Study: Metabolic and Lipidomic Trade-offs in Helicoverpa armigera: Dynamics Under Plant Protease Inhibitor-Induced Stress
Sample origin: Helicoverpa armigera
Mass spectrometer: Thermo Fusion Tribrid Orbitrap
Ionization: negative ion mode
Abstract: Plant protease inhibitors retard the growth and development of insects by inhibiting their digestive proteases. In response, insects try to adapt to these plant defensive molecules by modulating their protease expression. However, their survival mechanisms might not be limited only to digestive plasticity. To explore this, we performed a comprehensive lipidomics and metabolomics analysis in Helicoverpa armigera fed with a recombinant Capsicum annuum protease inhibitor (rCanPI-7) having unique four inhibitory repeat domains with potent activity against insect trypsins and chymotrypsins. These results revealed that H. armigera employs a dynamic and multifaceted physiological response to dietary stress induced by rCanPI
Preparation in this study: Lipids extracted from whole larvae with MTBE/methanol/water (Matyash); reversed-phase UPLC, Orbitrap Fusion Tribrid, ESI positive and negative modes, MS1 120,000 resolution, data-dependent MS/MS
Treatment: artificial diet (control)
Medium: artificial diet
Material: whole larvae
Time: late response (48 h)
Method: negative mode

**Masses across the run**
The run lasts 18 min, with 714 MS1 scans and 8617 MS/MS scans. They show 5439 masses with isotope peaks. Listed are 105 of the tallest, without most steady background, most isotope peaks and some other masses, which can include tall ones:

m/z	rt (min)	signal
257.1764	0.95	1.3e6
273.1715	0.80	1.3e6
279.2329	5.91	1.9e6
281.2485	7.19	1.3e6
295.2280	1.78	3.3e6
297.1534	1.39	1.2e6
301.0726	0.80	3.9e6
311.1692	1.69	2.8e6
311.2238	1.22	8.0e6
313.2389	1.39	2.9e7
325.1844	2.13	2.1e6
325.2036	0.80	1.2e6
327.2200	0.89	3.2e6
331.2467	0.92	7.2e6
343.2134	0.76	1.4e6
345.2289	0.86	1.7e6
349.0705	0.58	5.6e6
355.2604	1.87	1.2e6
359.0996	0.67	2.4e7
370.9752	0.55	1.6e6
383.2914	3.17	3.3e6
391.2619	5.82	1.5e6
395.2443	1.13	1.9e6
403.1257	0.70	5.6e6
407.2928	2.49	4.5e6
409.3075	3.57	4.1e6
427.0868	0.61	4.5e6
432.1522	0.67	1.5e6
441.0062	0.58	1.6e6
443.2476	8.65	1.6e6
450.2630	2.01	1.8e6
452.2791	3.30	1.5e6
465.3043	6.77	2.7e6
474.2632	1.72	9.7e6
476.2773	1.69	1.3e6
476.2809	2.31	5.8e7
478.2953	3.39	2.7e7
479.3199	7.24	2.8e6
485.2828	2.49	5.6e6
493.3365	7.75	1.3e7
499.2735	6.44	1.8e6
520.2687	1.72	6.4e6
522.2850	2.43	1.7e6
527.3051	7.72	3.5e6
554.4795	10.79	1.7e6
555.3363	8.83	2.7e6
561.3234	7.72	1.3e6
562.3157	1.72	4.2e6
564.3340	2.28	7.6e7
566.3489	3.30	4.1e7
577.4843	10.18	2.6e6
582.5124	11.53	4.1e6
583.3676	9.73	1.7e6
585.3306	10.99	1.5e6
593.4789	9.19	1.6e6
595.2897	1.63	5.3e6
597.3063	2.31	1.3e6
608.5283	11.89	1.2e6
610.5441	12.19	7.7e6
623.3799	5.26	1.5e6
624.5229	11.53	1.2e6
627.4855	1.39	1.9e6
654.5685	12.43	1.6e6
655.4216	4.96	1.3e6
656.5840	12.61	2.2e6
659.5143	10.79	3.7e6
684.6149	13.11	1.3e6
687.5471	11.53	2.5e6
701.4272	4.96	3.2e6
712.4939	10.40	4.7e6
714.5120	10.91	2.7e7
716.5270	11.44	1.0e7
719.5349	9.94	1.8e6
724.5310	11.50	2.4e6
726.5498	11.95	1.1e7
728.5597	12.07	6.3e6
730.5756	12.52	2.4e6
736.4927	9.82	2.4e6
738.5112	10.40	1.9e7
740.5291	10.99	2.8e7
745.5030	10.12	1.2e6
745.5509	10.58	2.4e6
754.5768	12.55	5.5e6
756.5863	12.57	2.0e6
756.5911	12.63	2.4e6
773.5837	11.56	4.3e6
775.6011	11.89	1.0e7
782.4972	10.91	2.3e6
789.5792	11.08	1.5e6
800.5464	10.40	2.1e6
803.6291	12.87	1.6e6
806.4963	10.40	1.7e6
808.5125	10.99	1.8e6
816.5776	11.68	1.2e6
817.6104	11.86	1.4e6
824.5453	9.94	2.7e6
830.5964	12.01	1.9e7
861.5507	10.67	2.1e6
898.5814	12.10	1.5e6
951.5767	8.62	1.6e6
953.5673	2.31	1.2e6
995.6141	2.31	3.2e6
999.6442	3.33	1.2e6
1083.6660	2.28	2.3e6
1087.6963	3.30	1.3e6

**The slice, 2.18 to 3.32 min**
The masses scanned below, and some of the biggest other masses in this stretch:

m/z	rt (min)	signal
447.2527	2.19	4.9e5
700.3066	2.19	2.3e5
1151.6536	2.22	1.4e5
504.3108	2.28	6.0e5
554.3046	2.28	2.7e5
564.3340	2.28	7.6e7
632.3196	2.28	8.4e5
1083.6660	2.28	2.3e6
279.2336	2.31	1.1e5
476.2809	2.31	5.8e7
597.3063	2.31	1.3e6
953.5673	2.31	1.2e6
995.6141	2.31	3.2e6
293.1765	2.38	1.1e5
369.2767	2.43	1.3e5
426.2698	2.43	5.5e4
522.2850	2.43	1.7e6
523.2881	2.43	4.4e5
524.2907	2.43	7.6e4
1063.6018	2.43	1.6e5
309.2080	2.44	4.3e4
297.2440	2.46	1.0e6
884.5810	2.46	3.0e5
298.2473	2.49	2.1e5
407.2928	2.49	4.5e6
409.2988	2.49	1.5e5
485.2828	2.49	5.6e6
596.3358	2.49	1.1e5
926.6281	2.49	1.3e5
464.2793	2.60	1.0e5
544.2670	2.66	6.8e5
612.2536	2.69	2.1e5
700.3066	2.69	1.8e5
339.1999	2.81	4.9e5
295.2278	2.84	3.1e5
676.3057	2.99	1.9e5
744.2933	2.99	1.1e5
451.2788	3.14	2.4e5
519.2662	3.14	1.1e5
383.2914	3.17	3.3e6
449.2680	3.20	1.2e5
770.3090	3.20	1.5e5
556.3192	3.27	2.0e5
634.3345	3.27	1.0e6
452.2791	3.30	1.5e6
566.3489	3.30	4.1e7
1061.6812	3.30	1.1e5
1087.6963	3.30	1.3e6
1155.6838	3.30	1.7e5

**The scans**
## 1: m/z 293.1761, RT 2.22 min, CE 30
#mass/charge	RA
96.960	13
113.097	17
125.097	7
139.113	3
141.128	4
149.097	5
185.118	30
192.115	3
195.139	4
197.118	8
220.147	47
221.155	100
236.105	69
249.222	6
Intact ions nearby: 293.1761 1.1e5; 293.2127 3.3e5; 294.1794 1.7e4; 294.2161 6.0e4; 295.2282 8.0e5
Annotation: Ion C17H25O4-, likely [M-H]- of C17H26O4; structure open.
Ranked candidates for C17H26O4 [M-H]-: 0.28 CC(C)(C)C1=CC(O)(CCC(=O)O)C=C(C(C)(C)C)C1=O | 0.04 (3,5-ditert-butyl-4-hydroxyphenyl) 3-hydroxypropanoate, CC(C)(C)c1cc(OC(=O)CCO)cc(C(C)(C)C)c1O | 0.04 ethyl 2,5-ditert-butyl-3,4-dihydroxybenzoate, CCOC(=O)c1cc(C(C)(C)C)c(O)c(O)c1C(C)(C)C | 0.64 something else
Fragment ions: 113.097: C7H13O- | 125.097: C8H13O- | 149.097: C10H13O- | 185.118: C10H17O3- | 197.118: C11H17O3- | 220.147: C14H20O2-• | 221.155: C14H21O2- | 236.105: C13H16O4-•

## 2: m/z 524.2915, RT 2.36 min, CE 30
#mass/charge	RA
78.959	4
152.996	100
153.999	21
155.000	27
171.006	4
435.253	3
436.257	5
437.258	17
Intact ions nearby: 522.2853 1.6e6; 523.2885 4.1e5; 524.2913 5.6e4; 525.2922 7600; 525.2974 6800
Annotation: Ion formula C24H45NO9P-; adduct and structure open. Class: Glycerophospholipids. The selected precursor is its M+2 isotope peak.

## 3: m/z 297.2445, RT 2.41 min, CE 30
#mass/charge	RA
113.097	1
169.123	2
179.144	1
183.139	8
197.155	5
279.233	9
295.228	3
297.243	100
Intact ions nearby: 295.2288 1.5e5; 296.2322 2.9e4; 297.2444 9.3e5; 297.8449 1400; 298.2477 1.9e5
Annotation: Ion formula C18H33O3-; adduct and structure open. Class: Fatty Acyls.
Fragment ions: 113.097: C7H13O- | 169.123: C10H17O2- | 179.144: C12H19O- | 183.139: C11H19O2- | 197.155: C12H21O2- | 279.233: C18H31O2- | 297.243: C18H33O3- precursor

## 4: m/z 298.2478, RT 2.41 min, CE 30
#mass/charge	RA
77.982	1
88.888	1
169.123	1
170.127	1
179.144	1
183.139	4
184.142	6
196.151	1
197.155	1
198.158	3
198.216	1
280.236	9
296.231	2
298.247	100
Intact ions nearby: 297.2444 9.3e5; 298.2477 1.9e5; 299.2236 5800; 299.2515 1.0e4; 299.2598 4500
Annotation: Ion formula C18H33O3-; adduct and structure open. The selected precursor is its M+1 isotope peak.

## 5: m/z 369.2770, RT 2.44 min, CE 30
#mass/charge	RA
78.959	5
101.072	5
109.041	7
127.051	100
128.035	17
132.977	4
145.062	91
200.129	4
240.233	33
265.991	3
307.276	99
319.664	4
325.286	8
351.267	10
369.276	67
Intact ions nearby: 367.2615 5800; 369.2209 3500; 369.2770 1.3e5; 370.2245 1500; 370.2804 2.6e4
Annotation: Ion C20H37N2O4-, likely [M-H]- of C20H38N2O4; structure open. Class: Carboxylic acids and derivatives.
Ranked candidates for C20H38N2O4 [M-H]-: 0.17 5-amino-5-oxo-2-(pentadecanoylamino)pentanoic acid, CCCCCCCCCCCCCCC(=O)NC(CCC(N)=O)C(=O)O (in silico) | 0.83 something else
Fragment ions: 101.072: C4H9N2O- | 109.041: C5H5N2O- | 127.051: C5H7N2O2- | 128.035: C5H6NO3- | 145.062: C5H9N2O3- | 240.233: C15H30NO- | 307.276: C19H35N2O- | 325.286: C19H37N2O2- | 351.267: C20H35N2O3- | 369.276: C20H37N2O4- precursor

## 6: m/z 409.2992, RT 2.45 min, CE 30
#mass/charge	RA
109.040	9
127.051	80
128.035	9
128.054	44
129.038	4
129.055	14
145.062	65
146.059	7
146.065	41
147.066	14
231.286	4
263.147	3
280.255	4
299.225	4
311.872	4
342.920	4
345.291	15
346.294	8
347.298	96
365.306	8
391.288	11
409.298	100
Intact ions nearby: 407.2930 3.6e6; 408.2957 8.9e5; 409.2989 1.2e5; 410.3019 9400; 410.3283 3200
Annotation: Ion formula probably C23H39N2O4-. The selected precursor is its M+2 isotope peak.

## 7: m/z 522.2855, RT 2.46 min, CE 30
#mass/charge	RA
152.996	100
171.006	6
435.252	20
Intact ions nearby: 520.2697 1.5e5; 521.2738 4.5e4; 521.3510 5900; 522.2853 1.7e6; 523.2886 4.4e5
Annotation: Ion formula C24H45NO9P-; adduct and structure open. Class: Glycerophospholipids.
Fragment ions: 152.996: C3H6O5P- | 171.006: C3H8O6P- | 435.252: C21H40O7P-

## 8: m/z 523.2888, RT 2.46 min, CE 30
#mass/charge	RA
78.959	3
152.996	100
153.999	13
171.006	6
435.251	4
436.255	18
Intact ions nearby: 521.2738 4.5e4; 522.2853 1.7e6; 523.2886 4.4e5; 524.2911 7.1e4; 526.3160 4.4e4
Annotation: Ion formula C24H45NO9P-; adduct and structure open. Class: Glycerophospholipids. The selected precursor is its M+1 isotope peak.

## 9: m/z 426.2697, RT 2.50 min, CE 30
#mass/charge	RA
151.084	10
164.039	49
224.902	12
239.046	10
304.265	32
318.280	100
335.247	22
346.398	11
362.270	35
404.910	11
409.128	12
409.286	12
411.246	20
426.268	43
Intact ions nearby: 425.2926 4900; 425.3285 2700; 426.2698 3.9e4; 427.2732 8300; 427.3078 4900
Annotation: Ion C23H40NO4S-, likely [M-H]- of C23H41NO4S; structure open. Class: Carboxylic acids and derivatives.
Fragment ions: 164.039: C5H10NO3S- | 304.265: C20H34NO- | 318.280: C21H36NO- | 335.247: C20H33NO3-• | 362.270: C22H36NO3- | 411.246: C22H37NO4S-• | 426.268: C23H40NO4S- precursor

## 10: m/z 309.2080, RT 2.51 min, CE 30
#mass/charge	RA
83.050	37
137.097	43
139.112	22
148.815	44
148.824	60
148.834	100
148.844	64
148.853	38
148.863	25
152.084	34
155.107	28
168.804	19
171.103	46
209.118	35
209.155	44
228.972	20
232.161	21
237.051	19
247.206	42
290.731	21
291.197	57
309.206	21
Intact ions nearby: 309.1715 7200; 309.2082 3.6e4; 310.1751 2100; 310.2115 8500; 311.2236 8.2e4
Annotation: Ion formula C18H29O4-; adduct and structure open. Much of the strong signal is not assigned to this ion.

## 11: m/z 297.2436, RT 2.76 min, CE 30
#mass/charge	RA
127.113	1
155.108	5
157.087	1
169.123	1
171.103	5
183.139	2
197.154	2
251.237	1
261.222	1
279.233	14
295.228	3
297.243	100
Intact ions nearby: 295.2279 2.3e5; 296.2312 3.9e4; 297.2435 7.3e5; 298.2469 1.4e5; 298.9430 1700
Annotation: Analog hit: FA 18:2;O | [M-H]- | delta +2.0157 | +H2. Formula C18H34O3, [M-H]-. The formula is firmer than the structure.
Fragment ions: 127.113: C8H15O- | 155.108: C9H15O2- | 171.103: C9H15O3- | 197.154: C12H21O2- | 251.237: C17H31O- | 261.222: C18H29O- | 279.233: C18H31O2- | 297.243: C18H33O3- precursor

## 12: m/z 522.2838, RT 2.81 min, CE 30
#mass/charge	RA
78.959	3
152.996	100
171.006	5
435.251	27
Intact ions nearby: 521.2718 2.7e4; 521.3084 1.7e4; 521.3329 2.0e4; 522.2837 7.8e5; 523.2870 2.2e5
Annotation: Ion formula C24H45NO9P-; adduct and structure open. Class: Glycerophospholipids.
Fragment ions: 152.996: C3H6O5P- | 171.006: C3H8O6P- | 435.251: C21H40O7P-

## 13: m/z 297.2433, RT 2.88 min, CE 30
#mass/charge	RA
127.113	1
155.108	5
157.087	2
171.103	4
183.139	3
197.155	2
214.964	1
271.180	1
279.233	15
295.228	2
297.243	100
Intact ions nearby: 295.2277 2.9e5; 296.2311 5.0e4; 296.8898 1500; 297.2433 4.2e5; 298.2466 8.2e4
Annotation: Ion formula C18H33O3-; adduct and structure open. Class: Fatty Acyls.
Fragment ions: 127.113: C8H15O- | 155.108: C9H15O2- | 157.087: C8H13O3- | 171.103: C9H15O3- | 183.139: C11H19O2- | 197.155: C12H21O2- | 279.233: C18H31O2- | 297.243: C18H33O3- precursor

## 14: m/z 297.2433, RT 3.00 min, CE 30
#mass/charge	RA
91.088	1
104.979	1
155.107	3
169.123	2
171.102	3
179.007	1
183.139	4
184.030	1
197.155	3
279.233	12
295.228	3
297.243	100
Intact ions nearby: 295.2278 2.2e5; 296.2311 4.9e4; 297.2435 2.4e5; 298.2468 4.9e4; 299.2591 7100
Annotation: Ion formula C18H33O3-; adduct and structure open. Class: Fatty Acyls.
Fragment ions: 155.107: C9H15O2- | 169.123: C10H17O2- | 171.102: C9H15O3- | 183.139: C11H19O2- | 197.155: C12H21O2- | 279.233: C18H31O2- | 297.243: C18H33O3- precursor

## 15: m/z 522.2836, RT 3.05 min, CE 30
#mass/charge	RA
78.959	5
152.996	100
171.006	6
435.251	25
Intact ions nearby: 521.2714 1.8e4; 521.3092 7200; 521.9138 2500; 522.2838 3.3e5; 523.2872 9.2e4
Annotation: Ion formula C24H45NO9P-; adduct and structure open. Class: Glycerophospholipids.
Fragment ions: 78.959: O3P- | 152.996: C3H6O5P- | 171.006: C3H8O6P- | 435.251: C21H40O7P-

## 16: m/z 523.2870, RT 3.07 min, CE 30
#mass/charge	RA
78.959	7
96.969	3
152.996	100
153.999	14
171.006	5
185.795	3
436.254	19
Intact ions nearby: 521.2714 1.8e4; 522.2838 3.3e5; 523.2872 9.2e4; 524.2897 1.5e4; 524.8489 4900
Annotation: Ion formula C24H45NO9P-; adduct and structure open. Class: Glycerophospholipids. The selected precursor is its M+1 isotope peak.

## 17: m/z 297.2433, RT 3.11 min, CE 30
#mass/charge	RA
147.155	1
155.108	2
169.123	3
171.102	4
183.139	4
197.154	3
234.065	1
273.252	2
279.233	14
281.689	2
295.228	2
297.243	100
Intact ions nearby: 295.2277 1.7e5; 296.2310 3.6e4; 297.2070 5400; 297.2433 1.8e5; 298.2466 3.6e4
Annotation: Ion formula C18H33O3-; adduct and structure open. Class: Fatty Acyls.
Fragment ions: 155.108: C9H15O2- | 169.123: C10H17O2- | 171.102: C9H15O3- | 183.139: C11H19O2- | 197.154: C12H21O2- | 279.233: C18H31O2- | 297.243: C18H33O3- precursor

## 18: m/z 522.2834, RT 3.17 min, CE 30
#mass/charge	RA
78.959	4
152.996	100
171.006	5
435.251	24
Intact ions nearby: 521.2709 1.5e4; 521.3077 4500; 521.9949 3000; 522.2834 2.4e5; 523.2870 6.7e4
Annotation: Ion formula C24H45NO9P-; adduct and structure open. Class: Glycerophospholipids.
Fragment ions: 78.959: O3P- | 152.996: C3H6O5P- | 171.006: C3H8O6P- | 435.251: C21H40O7P-

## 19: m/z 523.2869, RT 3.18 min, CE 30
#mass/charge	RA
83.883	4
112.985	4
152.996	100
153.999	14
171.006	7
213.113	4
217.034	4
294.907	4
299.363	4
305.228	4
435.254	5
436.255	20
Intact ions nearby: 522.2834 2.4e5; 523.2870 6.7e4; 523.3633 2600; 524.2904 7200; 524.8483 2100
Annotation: Ion formula C24H45NO9P-; adduct and structure open. Class: Glycerophospholipids. The selected precursor is its M+1 isotope peak.

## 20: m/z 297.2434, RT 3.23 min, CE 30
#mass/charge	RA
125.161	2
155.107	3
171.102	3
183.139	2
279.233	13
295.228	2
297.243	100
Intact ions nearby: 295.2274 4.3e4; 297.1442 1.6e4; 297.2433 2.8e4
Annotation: Ion formula C18H33O3-; adduct and structure open. Class: Fatty Acyls. Possibly formed in the source.
Fragment ions: 155.107: C9H15O2- | 171.102: C9H15O3- | 183.139: C11H19O2- | 279.233: C18H31O2- | 297.243: C18H33O3- precursor

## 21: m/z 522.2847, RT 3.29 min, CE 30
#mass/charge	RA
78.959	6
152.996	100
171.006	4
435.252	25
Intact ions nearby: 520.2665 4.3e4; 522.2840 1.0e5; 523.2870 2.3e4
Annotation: Ion formula C24H45NO9P-; adduct and structure open. Class: Glycerophospholipids.
Fragment ions: 78.959: O3P- | 152.996: C3H6O5P- | 171.006: C3H8O6P- | 435.252: C21H40O7P-

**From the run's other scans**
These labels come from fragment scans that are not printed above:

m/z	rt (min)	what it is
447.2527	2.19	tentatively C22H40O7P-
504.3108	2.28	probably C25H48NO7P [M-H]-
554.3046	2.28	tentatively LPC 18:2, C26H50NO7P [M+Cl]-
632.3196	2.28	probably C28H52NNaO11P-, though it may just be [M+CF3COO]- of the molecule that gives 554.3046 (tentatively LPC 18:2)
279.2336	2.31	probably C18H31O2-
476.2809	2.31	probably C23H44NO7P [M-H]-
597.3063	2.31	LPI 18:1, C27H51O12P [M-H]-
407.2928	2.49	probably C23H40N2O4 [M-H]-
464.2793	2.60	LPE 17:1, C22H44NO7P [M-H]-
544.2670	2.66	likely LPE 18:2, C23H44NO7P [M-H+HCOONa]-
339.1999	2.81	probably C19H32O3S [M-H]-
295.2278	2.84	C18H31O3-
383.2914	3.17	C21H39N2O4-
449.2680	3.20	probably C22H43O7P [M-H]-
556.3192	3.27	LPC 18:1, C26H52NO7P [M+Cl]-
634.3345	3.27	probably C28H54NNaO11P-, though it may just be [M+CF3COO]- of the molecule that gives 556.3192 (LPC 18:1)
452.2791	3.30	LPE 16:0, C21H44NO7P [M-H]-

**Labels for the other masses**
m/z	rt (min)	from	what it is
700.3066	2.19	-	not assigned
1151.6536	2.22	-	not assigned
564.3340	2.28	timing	probably [M+HCOO]- of the molecule that gives 554.3046 (tentatively LPC 18:2)
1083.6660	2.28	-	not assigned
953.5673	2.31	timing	probably [2M-H]- of the molecule that gives 476.2809 (C23H44NO7P)
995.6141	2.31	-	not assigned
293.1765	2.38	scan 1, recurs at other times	probably C17H26O4 [M-H]- (perhaps background, or a peak's tail)
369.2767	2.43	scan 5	probably C20H38N2O4 [M-H]-
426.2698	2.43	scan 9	probably C23H41NO4S [M-H]-
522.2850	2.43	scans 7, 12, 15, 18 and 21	C24H45NO9P-
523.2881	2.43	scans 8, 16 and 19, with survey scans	probably an isotope peak of 522.2850
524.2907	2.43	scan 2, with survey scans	probably an isotope peak of 522.2850
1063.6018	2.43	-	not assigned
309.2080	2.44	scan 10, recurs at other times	probably C18H29O4- (the spectrum may be mixed) (perhaps background, or a peak's tail)
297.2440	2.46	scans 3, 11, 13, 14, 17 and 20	probably C18H34O3 [M-H]-
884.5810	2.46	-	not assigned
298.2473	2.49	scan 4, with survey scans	probably an isotope peak of 297.2440
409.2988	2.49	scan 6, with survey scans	probably an isotope peak of 407.2928
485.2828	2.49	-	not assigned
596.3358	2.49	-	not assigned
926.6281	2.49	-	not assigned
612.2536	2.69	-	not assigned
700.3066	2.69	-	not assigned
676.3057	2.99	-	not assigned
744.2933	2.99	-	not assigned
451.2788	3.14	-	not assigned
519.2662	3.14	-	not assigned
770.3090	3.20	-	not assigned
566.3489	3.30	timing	probably [M+HCOO]- of the molecule that gives 556.3192 (LPC 18:1)
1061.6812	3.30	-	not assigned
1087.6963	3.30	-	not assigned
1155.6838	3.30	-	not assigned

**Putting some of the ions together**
- At 2.28 min, 2 masses probably come from one molecule, tentatively LPC 18:2 (C26H50NO7P): 554.3046 [M+Cl]- and 564.3340 [M+HCOO]-.
- At 2.31 min, 2 masses probably come from one molecule, C23H44NO7P: 476.2809 [M-H]- and 953.5673 [2M-H]-.
- At 3.27 min, 2 masses probably come from one molecule, LPC 18:1 (C26H52NO7P): 556.3192 [M+Cl]- and 566.3489 [M+HCOO]-.